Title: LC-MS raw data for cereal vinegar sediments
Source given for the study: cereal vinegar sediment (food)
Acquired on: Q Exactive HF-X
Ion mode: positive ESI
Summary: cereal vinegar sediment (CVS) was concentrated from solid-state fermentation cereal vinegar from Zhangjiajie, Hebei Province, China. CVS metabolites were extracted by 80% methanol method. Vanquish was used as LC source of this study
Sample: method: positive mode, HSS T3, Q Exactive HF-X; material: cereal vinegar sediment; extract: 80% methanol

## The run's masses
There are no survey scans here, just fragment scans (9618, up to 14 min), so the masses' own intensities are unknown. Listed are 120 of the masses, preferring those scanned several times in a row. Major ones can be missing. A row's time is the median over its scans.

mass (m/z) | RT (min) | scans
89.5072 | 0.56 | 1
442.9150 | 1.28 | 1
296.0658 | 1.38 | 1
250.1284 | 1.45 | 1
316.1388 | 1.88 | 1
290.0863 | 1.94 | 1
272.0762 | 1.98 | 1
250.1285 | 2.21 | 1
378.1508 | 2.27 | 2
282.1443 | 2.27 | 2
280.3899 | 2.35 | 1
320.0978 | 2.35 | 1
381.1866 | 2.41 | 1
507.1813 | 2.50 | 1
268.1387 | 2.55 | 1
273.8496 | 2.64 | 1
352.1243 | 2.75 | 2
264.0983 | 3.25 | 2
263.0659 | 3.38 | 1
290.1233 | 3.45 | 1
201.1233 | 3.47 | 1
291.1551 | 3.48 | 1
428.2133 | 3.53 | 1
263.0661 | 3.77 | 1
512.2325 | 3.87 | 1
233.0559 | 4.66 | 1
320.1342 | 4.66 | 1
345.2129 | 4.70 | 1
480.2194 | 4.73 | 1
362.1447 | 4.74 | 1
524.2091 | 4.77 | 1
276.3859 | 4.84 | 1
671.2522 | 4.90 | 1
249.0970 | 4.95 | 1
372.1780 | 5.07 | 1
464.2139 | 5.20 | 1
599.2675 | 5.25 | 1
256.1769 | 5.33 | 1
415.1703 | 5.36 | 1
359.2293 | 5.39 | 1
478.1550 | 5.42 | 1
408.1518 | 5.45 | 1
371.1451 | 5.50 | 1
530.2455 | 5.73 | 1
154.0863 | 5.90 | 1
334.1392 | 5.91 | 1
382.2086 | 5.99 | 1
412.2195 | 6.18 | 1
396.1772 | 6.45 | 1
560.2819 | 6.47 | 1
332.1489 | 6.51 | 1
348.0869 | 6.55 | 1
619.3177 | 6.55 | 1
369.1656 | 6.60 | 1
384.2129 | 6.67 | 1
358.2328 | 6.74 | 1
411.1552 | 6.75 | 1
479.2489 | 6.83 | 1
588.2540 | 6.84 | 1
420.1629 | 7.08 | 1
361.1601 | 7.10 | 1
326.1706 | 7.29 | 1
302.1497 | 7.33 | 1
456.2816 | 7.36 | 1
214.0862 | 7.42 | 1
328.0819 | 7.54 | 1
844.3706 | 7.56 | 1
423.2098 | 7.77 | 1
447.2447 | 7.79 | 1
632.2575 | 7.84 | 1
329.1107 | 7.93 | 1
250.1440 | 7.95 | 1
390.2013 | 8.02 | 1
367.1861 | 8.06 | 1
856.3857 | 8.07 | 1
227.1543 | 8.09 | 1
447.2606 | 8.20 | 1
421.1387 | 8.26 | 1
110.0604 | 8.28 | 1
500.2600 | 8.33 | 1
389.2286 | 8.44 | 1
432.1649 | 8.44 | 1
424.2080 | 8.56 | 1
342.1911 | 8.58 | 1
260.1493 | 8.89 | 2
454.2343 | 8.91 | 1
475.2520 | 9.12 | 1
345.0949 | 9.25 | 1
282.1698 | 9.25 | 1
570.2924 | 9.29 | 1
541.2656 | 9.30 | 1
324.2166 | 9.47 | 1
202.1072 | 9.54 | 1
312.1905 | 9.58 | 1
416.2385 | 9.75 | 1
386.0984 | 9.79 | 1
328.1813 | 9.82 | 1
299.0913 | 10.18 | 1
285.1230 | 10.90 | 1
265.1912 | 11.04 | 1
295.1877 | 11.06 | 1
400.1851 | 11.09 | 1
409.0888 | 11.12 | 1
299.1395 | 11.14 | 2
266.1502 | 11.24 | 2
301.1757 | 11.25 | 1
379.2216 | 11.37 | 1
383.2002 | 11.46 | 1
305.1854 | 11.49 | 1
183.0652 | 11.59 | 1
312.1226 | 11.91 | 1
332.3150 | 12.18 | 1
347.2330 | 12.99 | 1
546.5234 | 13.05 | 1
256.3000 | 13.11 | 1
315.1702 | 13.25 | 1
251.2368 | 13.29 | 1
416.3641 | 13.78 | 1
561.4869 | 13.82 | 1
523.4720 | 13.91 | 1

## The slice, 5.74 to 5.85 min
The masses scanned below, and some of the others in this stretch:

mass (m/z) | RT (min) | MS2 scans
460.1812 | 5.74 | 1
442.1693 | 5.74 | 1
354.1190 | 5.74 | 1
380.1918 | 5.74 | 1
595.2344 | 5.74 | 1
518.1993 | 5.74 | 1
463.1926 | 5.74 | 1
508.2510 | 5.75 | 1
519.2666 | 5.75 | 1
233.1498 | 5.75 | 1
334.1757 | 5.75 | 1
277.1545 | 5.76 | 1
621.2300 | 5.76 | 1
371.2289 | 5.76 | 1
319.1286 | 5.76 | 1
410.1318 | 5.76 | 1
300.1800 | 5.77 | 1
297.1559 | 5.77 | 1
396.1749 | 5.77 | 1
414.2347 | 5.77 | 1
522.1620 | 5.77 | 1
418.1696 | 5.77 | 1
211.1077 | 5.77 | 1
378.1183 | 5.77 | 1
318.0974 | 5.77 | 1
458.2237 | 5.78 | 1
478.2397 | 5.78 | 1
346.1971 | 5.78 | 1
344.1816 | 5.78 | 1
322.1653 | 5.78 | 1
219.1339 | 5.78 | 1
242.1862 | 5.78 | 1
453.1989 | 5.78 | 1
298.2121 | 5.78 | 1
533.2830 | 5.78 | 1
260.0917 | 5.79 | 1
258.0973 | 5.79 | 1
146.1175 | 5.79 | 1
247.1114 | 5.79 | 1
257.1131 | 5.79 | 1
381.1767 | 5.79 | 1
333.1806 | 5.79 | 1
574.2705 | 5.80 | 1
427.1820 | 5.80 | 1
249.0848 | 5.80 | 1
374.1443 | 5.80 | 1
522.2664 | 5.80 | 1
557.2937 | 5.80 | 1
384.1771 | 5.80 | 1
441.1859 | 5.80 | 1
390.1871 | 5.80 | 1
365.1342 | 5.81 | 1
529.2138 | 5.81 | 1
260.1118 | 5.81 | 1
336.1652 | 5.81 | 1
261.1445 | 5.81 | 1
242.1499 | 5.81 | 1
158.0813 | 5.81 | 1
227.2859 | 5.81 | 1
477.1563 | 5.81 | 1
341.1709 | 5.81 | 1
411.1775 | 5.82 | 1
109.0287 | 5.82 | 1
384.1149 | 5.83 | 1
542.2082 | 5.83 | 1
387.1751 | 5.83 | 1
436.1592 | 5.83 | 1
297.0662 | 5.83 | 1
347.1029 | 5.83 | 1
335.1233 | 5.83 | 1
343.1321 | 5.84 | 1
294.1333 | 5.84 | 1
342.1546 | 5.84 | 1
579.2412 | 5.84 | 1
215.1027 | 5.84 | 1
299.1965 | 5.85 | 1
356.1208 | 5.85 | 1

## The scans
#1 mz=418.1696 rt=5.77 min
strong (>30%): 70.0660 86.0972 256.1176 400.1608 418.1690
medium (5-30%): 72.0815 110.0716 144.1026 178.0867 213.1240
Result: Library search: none. No confident formula. Losses from the precursor: H2O to 400.1608, C6H10O5 to 256.1176. Low-mass fragments fit 144.1026 C7H14NO2+, 110.0716 C5H8N3+, 86.0972 C5H12N+, 72.0815 C4H10N+, 70.0660 C4H8N+. Possible markers: 110.0716 (histidine immonium), 86.0972 (leucine or isoleucine immonium), 70.0660 (proline immonium).

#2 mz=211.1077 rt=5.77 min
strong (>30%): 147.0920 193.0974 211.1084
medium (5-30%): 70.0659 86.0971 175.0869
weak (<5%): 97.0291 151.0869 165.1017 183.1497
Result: The ion is C10H15N2O3+. (p = 1.00).
Fragment ions: 211.1084 = precursor | 193.0974 = C10H13N2O2+ | 175.0869 = C10H11N2O+ | 151.0869 = C8H11N2O+ | 147.0920 = C9H11N2+ | 97.0291 = C5H5O2+ | 86.0971 = C5H12N+ | 70.0659 = C4H8N+

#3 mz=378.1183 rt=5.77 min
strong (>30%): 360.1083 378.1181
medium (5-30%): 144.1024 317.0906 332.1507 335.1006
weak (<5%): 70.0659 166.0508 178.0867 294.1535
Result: Best ion formula, uncertain: C18H20NO8+. (p = 0.72).
Fragment ions: 378.1181 = precursor | 360.1083 = C18H18NO7+ | 335.1006 = C16H17NO7+• | 317.0906 = C16H15NO6+• | 178.0867 = C10H12NO2+ | 166.0508 = C8H8NO3+ | 144.1024 = C7H14NO2+ | 70.0659 = C4H8N+

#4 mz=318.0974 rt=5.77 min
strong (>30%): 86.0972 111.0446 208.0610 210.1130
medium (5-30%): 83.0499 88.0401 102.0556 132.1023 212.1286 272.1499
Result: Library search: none. Candidate ion formulas, none certain: C16H16NO6+, score 0.80. Top candidate: [M+H]+ of C16H15NO6. Assuming C16H16NO6+: assigned ions: 208.0610 C10H10NO4+, 111.0446 C6H7O2+, 102.0556 C4H8NO2+, 88.0401 C3H6NO2+, 83.0499 C5H7O+.

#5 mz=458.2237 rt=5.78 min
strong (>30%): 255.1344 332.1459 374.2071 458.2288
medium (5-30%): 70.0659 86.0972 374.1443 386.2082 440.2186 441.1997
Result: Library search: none. No confident formula. Losses from the precursor: NH3 to 441.1997. Low-mass fragments fit 86.0972 C5H12N+, 70.0659 C4H8N+. Possible markers: 86.0972 (leucine or isoleucine immonium), 70.0659 (proline immonium).

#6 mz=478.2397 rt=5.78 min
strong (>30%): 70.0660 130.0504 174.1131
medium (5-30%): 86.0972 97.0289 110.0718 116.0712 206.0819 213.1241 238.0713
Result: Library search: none. No confident formula. Low-mass fragments fit 174.1131 C8H16NO3+, 130.0504 C5H8NO3+, 116.0712 C5H10NO2+, 110.0718 C5H8N3+, 97.0289 C5H5O2+, 86.0972 C5H12N+, 70.0660 C4H8N+. Possible markers: 110.0718 (histidine immonium), 86.0972 (leucine or isoleucine immonium), 70.0660 (proline immonium).

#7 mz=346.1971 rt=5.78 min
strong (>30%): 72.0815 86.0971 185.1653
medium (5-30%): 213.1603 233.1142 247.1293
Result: C15H28N3O6+; most likely C15H27N3O6 as [M+H]+. No structure assigned. (p = 0.96). Class: Polypeptides.
Fragment ions: 247.1293 = C10H19N2O5+ | 233.1142 = C9H17N2O5+ | 213.1603 = C11H21N2O2+ | 185.1653 = C10H21N2O+ | 86.0971 = C5H12N+ | 72.0815 = C4H10N+

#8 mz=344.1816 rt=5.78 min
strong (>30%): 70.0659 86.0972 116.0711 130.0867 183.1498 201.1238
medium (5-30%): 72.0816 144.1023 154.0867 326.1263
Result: C15H26N3O6+; most likely C15H25N3O6 as [M+H]+. No structure assigned. (p = 0.99).
Fragment ions: 201.1238 = C9H17N2O3+ | 183.1498 = C10H19N2O+ | 154.0867 = C8H12NO2+ | 144.1023 = C7H14NO2+ | 130.0867 = C6H12NO2+ | 116.0711 = C5H10NO2+ | 86.0972 = C5H12N+ | 72.0816 = C4H10N+ | 70.0659 = C4H8N+

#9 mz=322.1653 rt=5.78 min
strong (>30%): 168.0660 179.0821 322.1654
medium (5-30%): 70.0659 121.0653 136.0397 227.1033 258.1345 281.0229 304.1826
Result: Likely calcium adduct ion: CaC12H27N4O2Na+. (p = 0.52)

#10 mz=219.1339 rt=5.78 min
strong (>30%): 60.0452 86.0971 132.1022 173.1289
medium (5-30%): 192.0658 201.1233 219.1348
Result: Level 2: Serylleucine | C9H18N2O4 | [M+H]+ | CC(C)CC(NC(=O)C(N)CO)C(=O)O Isomers are not excluded. Class: Organic acids and derivatives > Carboxylic acids and derivatives.
Fragment ions: 219.1348 = precursor | 173.1289 = C8H17N2O2+ | 132.1022 = C6H14NO2+ | 86.0971 = C5H12N+ | 60.0452 = C2H6NO+

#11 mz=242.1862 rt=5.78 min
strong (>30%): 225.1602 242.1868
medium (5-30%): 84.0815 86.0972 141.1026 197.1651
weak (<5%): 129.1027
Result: Best ion formula, uncertain: C12H24N3O2+. (p = 0.55).
Fragment ions: 242.1868 = precursor | 225.1602 = C12H21N2O2+ | 197.1651 = C11H21N2O+ | 141.1026 = C7H13N2O+ | 129.1027 = C6H13N2O+ | 86.0972 = C5H12N+ | 84.0815 = C5H10N+

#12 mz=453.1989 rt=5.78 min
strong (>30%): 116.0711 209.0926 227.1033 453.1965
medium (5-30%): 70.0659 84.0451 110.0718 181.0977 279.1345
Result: The ion is C20H29N4O8+. (p = 0.93).
Fragment ions: 453.1965 = precursor | 279.1345 = C14H19N2O4+ | 227.1033 = C10H15N2O4+ | 209.0926 = C10H13N2O3+ | 181.0977 = C9H13N2O2+ | 116.0711 = C5H10NO2+ | 110.0718 = C5H8N3+ | 84.0451 = C4H6NO+ | 70.0659 = C4H8N+

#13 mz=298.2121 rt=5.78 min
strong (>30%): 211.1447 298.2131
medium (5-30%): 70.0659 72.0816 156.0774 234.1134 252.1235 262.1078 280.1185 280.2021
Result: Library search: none. No confident formula. Losses from the precursor: H2O to 280.2021. Low-mass fragments fit 156.0774 C6H10N3O2+, 72.0816 C4H10N+, 70.0659 C4H8N+. Possible markers: 70.0659 (proline immonium).

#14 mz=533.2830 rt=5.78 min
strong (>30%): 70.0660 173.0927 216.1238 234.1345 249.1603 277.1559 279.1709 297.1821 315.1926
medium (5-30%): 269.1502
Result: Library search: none. No confident formula. Low-mass fragments fit 173.0927 C7H13N2O3+, 70.0660 C4H8N+. Possible markers: 70.0660 (proline immonium).

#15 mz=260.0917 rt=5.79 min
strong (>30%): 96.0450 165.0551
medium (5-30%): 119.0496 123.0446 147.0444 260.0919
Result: C14H14NO4+; most likely C14H14NO4 as [M]+. No structure assigned. (p = 0.90).
Chance of each structure for C14H14NO4 [M]+: O=C(O)C(Cc1ccc(O)cc1)[n+]1cccc(O)c1 (in silico): 0.22 | other: 0.78
Fragment ions: 260.0919 = precursor | 165.0551 = C9H9O3+ | 147.0444 = C9H7O2+ | 123.0446 = C7H7O2+ | 119.0496 = C8H7O+ | 96.0450 = C5H6NO+

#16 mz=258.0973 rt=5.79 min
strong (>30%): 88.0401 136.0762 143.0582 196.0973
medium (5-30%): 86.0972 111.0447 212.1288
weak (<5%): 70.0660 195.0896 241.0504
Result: Likely O=C(O)CCC(NCc1ccc(CO)o1)C(=O)O (C11H15NO6, [M+H]+). (p = 0.75). Class: Carboxylic acids and derivatives.
Chance of each structure for C11H15NO6 [M+H]+: O=C(O)CCC(NCc1ccc(CO)o1)C(=O)O: 0.75 | other: 0.25
Fragment ions: 196.0973 = C10H14NO3+ | 136.0762 = C8H10NO+ | 111.0447 = C6H7O2+ (*Cc1ccc(CO)o1) | 88.0401 = C3H6NO2+ | 86.0972 = C5H12N+ | 70.0660 = C4H8N+

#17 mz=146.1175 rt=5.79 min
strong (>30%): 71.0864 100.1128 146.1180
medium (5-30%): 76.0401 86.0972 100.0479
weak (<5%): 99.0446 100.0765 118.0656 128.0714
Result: The ion is C7H16NO2+. (p = 1.00). Class: Carboxylic acids and derivatives.
Fragment ions: 146.1180 = precursor | 100.1128 = C6H14N+ | 100.0765 = C5H10NO+ | 86.0972 = C5H12N+ | 76.0401 = C2H6NO2+ | 71.0864 = C5H11+

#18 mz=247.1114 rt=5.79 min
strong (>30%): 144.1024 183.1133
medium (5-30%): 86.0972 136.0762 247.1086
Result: C10H19N2O3S+; most likely C10H18N2O3S as [M+H]+. No structure assigned. (p = 0.93). Class: Carboxylic acids and derivatives.
Fragment ions: 183.1133 = C9H15N2O2+ | 144.1024 = C7H14NO2+ | 136.0762 = C8H10NO+ | 86.0972 = C5H12N+

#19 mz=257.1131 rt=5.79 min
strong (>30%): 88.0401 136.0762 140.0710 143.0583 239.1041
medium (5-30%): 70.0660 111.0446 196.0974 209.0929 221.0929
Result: The ion is C11H17N2O5+. (p = 1.00). Class: Carboxylic acids and derivatives.
Fragment ions: 239.1041 = C11H15N2O4+ | 221.0929 = C11H13N2O3+ | 209.0929 = C10H13N2O3+ | 196.0974 = C10H14NO3+ | 140.0710 = C7H10NO2+ | 136.0762 = C8H10NO+ | 111.0446 = C6H7O2+ | 88.0401 = C3H6NO2+ | 70.0660 = C4H8N+

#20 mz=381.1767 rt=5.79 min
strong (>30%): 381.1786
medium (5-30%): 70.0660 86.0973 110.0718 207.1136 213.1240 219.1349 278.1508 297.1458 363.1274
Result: C17H25N4O6+; most likely C17H24N4O6 as [M+H]+. No structure assigned. (p = 0.79).
Fragment ions: 381.1786 = precursor | 297.1458 = C14H21N2O5+ | 278.1508 = C14H20N3O3+ | 219.1349 = C9H19N2O4+ | 213.1240 = C10H17N2O3+ | 207.1136 = C11H15N2O2+ | 110.0718 = C5H8N3+ | 86.0973 = C5H12N+ | 70.0660 = C4H8N+

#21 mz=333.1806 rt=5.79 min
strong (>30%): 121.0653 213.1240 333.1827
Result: Best ion formula, uncertain: C18H25N2O4+. (p = 0.60).
Fragment ions: 333.1827 = precursor | 213.1240 = C10H17N2O3+ | 121.0653 = C8H9O+

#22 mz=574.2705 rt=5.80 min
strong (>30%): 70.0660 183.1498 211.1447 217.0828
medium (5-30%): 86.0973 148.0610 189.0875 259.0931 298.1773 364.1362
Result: C24H40N5O11+; most likely C24H39N5O11 as [M+H]+. No structure assigned. (p = 1.00). Class: Polypeptides.
Fragment ions: 364.1362 = C13H22N3O9+ | 298.1773 = C14H24N3O4+ | 259.0931 = C10H15N2O6+ | 217.0828 = C8H13N2O5+ | 211.1447 = C11H19N2O2+ | 189.0875 = C7H13N2O4+ | 183.1498 = C10H19N2O+ | 148.0610 = C5H10NO4+ | 86.0973 = C5H12N+ | 70.0660 = C4H8N+

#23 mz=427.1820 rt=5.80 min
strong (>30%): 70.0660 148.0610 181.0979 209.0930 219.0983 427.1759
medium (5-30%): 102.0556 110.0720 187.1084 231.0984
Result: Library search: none. Candidate ion formulas, none certain: C18H27N4O8+, score 0.21. Low-mass fragments fit 110.0720 C5H8N3+, 102.0556 C4H8NO2+, 70.0660 C4H8N+. Possible markers: 110.0720 (histidine immonium), 70.0660 (proline immonium).

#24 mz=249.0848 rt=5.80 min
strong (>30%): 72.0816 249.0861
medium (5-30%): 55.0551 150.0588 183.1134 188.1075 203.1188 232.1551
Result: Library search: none. No confident formula. Low-mass fragments fit 72.0816 C4H10N+, 55.0551 C4H7+.

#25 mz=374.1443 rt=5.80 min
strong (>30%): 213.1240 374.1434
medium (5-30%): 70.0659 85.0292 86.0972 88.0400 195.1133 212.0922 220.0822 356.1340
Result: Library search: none. No confident formula. Low-mass fragments fit 88.0400 C3H6NO2+, 86.0972 C5H12N+, 85.0292 C4H5O2+, 70.0659 C4H8N+.

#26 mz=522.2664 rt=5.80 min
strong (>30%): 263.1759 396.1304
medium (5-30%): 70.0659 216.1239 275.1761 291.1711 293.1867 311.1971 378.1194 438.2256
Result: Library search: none. No confident formula. Low-mass fragments fit 70.0659 C4H8N+.

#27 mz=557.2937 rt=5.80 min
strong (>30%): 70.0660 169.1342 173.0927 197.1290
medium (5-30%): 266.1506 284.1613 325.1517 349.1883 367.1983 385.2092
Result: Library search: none. No confident formula. Low-mass fragments fit 173.0927 C7H13N2O3+, 169.1342 C9H17N2O+, 70.0660 C4H8N+. Possible markers: 70.0660 (proline immonium).

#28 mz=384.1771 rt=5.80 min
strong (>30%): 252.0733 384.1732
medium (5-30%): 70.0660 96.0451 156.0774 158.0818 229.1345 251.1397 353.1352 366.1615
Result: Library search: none. No confident formula. Low-mass fragments fit 158.0818 C7H12NO3+, 156.0774 C6H10N3O2+, 96.0451 C5H6NO+, 70.0660 C4H8N+.

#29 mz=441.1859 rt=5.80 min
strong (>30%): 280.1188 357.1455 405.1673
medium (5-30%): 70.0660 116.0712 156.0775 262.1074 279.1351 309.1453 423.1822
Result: Best ion formula, uncertain: C20H29N2O9+. The call may need more than this one scan. (p = 0.62).
Chance of each structure for C20H28N2O9 [M+H]+: NC(Cc1ccc(O)cc1)C(=O)N1CCCC1C(=O)OCC1OC(O)C(O)C(O)C1O: 0.06 | O=C(O)C1CCCN1C(=O)C(Cc1ccc(O)cc1)NCC1(O)OC(CO)C(O)C1O (in silico): 0.04 | other: 0.90
Fragment ions: 405.1673 = C20H25N2O7+ | 357.1455 = C19H21N2O5+ | 309.1453 = C15H21N2O5+ | 280.1188 = C14H18NO5+ | 279.1351 = C14H19N2O4+ | 116.0712 = C5H10NO2+ | 70.0660 = C4H8N+

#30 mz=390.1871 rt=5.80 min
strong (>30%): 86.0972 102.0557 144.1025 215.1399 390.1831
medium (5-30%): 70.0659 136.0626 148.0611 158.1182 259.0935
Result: C16H28N3O8+; most likely C16H27N3O8 as [M+H]+. No structure assigned. (p = 0.98).
Fragment ions: 259.0935 = C10H15N2O6+ | 215.1399 = C10H19N2O3+ | 158.1182 = C8H16NO2+ | 148.0611 = C5H10NO4+ | 144.1025 = C7H14NO2+ | 102.0557 = C4H8NO2+ | 86.0972 = C5H12N+ | 70.0659 = C4H8N+

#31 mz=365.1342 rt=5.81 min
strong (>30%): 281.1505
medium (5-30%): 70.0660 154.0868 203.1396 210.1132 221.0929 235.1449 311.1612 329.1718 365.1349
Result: Best formula C17H20N2O7 as [M+H]+; not identified further.
Fragment ions: 365.1349 = precursor | 281.1505 = C14H21N2O4+ | 235.1449 = C13H19N2O2+ | 221.0929 = C11H13N2O3+ | 210.1132 = C11H16NO3+ | 154.0868 = C8H12NO2+ | 70.0660 = C4H8N+

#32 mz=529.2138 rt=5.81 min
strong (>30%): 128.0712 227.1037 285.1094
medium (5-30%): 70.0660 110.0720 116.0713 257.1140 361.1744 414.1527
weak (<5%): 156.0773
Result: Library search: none. Candidate ion formulas, none certain: C22H33N4O11+, score 0.13. Low-mass fragments fit 128.0712 C6H10NO2+, 116.0713 C5H10NO2+, 110.0720 C5H8N3+, 70.0660 C4H8N+. Possible markers: 70.0660 (proline immonium).

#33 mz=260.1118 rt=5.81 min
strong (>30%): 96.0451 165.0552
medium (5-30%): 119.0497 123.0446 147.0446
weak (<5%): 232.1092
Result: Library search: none. Candidate ion formulas, none certain: C11H18NO6+, score 0.32. Low-mass fragments fit 123.0446 C7H7O2+, 96.0451 C5H6NO+.

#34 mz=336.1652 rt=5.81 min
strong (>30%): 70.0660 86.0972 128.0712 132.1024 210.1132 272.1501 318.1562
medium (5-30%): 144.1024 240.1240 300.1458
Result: C14H26NO8+; most likely C14H25NO8 as [M+H]+. No structure assigned. (p = 0.98). Class: Carboxylic acids and derivatives.
Fragment ions: 318.1562 = C14H24NO7+ | 300.1458 = C14H22NO6+ | 272.1501 = C13H22NO5+ | 240.1240 = C12H18NO4+ | 210.1132 = C11H16NO3+ | 144.1024 = C7H14NO2+ | 132.1024 = C6H14NO2+ | 128.0712 = C6H10NO2+ | 86.0972 = C5H12N+ | 70.0660 = C4H8N+

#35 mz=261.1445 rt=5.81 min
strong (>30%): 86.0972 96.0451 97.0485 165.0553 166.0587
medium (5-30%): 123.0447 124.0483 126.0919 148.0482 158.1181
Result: C11H21N2O5+; most likely C11H20N2O5 as [M+H]+. No structure assigned. (p = 0.98). Class: Carboxylic acids and derivatives.
Fragment ions: 165.0553 = C9H9O3+ | 158.1181 = C8H16NO2+ | 126.0919 = C7H12NO+ | 123.0447 = C7H7O2+ | 96.0451 = C5H6NO+ | 86.0972 = C5H12N+

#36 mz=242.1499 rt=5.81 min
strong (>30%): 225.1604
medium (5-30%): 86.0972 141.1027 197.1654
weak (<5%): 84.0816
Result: Best ion formula, uncertain: C11H20N3O3+. Another ion of the same compound would help confirm this. Some main peaks are unassigned, so the spectrum may be mixed.

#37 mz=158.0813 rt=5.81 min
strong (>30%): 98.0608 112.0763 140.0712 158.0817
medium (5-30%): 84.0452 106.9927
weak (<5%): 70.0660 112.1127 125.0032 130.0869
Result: C7H12NO3+; most likely C7H11NO3 as [M+H]+. No structure assigned. (p = 0.94).
Fragment ions: 158.0817 = precursor | 140.0712 = C7H10NO2+ | 130.0869 = C6H12NO2+ | 112.0763 = C6H10NO+ | 98.0608 = C5H8NO+ | 84.0452 = C4H6NO+ | 70.0660 = C4H8N+

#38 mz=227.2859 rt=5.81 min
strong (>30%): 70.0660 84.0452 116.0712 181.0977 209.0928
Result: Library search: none. No confident formula.

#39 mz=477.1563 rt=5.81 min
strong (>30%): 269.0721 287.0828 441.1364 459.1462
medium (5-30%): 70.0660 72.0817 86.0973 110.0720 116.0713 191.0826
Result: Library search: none. Candidate ion formulas, none certain: C18H19F2N10O4+, score 0.84; C28H21N4O4+, score 0.15. Assuming C18H19F2N10O4+: fragments: 459.1462 C18H17F2N10O3+, 441.1364 C18H15F2N10O2+, 287.0828 C8H9F2N8O2+, 269.0721 C8H7F2N8O+, 116.0713 C5H10NO2+, 86.0973 C5H12N+, 72.0817 C4H10N+, 70.0660 C4H8N+. Losses from the precursor: 2 H2O to 441.1364.

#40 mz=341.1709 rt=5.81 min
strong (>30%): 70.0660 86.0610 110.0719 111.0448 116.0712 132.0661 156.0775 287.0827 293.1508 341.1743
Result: C16H25N2O6+; most likely C16H24N2O6 as [M+H]+. No structure assigned. (p = 0.77).
Fragment ions: 341.1743 = precursor | 293.1508 = C15H21N2O4+ | 132.0661 = C5H10NO3+ | 116.0712 = C5H10NO2+ | 111.0448 = C6H7O2+ | 86.0610 = C4H8NO+ | 70.0660 = C4H8N+

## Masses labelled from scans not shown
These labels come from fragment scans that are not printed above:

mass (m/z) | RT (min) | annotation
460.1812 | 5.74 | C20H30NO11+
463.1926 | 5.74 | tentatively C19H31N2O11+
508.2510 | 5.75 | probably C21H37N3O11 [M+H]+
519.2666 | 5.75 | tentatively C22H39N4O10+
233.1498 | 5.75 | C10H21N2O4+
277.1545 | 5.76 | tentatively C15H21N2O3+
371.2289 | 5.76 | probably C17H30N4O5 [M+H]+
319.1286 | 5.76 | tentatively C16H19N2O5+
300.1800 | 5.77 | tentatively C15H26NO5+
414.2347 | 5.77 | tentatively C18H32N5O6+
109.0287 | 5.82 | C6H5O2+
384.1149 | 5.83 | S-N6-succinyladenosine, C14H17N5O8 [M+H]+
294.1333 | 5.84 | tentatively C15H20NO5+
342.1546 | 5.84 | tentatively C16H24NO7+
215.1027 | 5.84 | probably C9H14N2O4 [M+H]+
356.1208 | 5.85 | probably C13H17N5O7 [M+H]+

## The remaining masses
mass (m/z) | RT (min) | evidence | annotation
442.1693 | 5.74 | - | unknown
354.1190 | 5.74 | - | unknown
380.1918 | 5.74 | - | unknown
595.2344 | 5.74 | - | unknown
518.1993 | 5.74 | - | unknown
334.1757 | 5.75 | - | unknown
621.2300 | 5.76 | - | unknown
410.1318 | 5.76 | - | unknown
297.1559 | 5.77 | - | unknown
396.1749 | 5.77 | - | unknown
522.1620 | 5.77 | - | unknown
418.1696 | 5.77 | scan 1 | unknown
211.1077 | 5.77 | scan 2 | C10H15N2O3+
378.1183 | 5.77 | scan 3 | tentatively C18H20NO8+
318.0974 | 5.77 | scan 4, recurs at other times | unknown (perhaps background, or a peak's tail)
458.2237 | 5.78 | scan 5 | unknown
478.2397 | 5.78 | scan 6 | unknown
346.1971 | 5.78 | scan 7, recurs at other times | probably C15H27N3O6 [M+H]+ (perhaps background, or a peak's tail)
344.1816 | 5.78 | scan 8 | probably C15H25N3O6 [M+H]+
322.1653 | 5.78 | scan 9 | probably a calcium adduct ion
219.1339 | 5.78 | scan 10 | putatively Serylleucine or an isomer, C9H18N2O4 [M+H]+
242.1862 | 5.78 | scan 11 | tentatively C12H24N3O2+
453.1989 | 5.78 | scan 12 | C20H29N4O8+
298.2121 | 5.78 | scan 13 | unknown
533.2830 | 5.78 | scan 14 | unknown
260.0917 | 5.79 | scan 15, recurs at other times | probably C14H14NO4 [M]+ (perhaps background, or a peak's tail)
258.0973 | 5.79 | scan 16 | likely O=C(O)CCC(NCc1ccc(CO)o1)C(=O)O, C11H15NO6 [M+H]+
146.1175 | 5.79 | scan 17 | C7H16NO2+
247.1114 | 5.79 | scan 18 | probably C10H18N2O3S [M+H]+
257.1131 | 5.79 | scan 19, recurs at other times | C11H17N2O5+ (perhaps background, or a peak's tail)
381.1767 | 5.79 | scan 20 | probably C17H24N4O6 [M+H]+
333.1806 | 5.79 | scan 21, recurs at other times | tentatively C18H25N2O4+ (perhaps background, or a peak's tail)
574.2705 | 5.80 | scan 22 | probably C24H39N5O11 [M+H]+
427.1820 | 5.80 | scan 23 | unknown
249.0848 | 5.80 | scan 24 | unknown
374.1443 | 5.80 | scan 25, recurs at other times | unknown (perhaps background, or a peak's tail)
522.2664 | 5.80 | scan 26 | unknown
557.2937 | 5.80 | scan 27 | unknown
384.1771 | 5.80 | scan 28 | unknown
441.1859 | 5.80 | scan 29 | tentatively C20H29N2O9+
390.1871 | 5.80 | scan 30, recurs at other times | probably C16H27N3O8 [M+H]+ (perhaps background, or a peak's tail)
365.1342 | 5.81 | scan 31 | probably C17H20N2O7 [M+H]+
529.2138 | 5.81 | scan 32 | unknown
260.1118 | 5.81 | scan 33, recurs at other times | unknown (perhaps background, or a peak's tail)
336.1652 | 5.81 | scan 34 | probably C14H25NO8 [M+H]+
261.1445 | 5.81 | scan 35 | probably C11H20N2O5 [M+H]+
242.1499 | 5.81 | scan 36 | tentatively C11H20N3O3+ (the spectrum may be mixed)
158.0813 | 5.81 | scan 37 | probably C7H11NO3 [M+H]+
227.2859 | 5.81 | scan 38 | unknown
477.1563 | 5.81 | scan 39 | unknown
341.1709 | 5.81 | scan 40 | probably C16H24N2O6 [M+H]+
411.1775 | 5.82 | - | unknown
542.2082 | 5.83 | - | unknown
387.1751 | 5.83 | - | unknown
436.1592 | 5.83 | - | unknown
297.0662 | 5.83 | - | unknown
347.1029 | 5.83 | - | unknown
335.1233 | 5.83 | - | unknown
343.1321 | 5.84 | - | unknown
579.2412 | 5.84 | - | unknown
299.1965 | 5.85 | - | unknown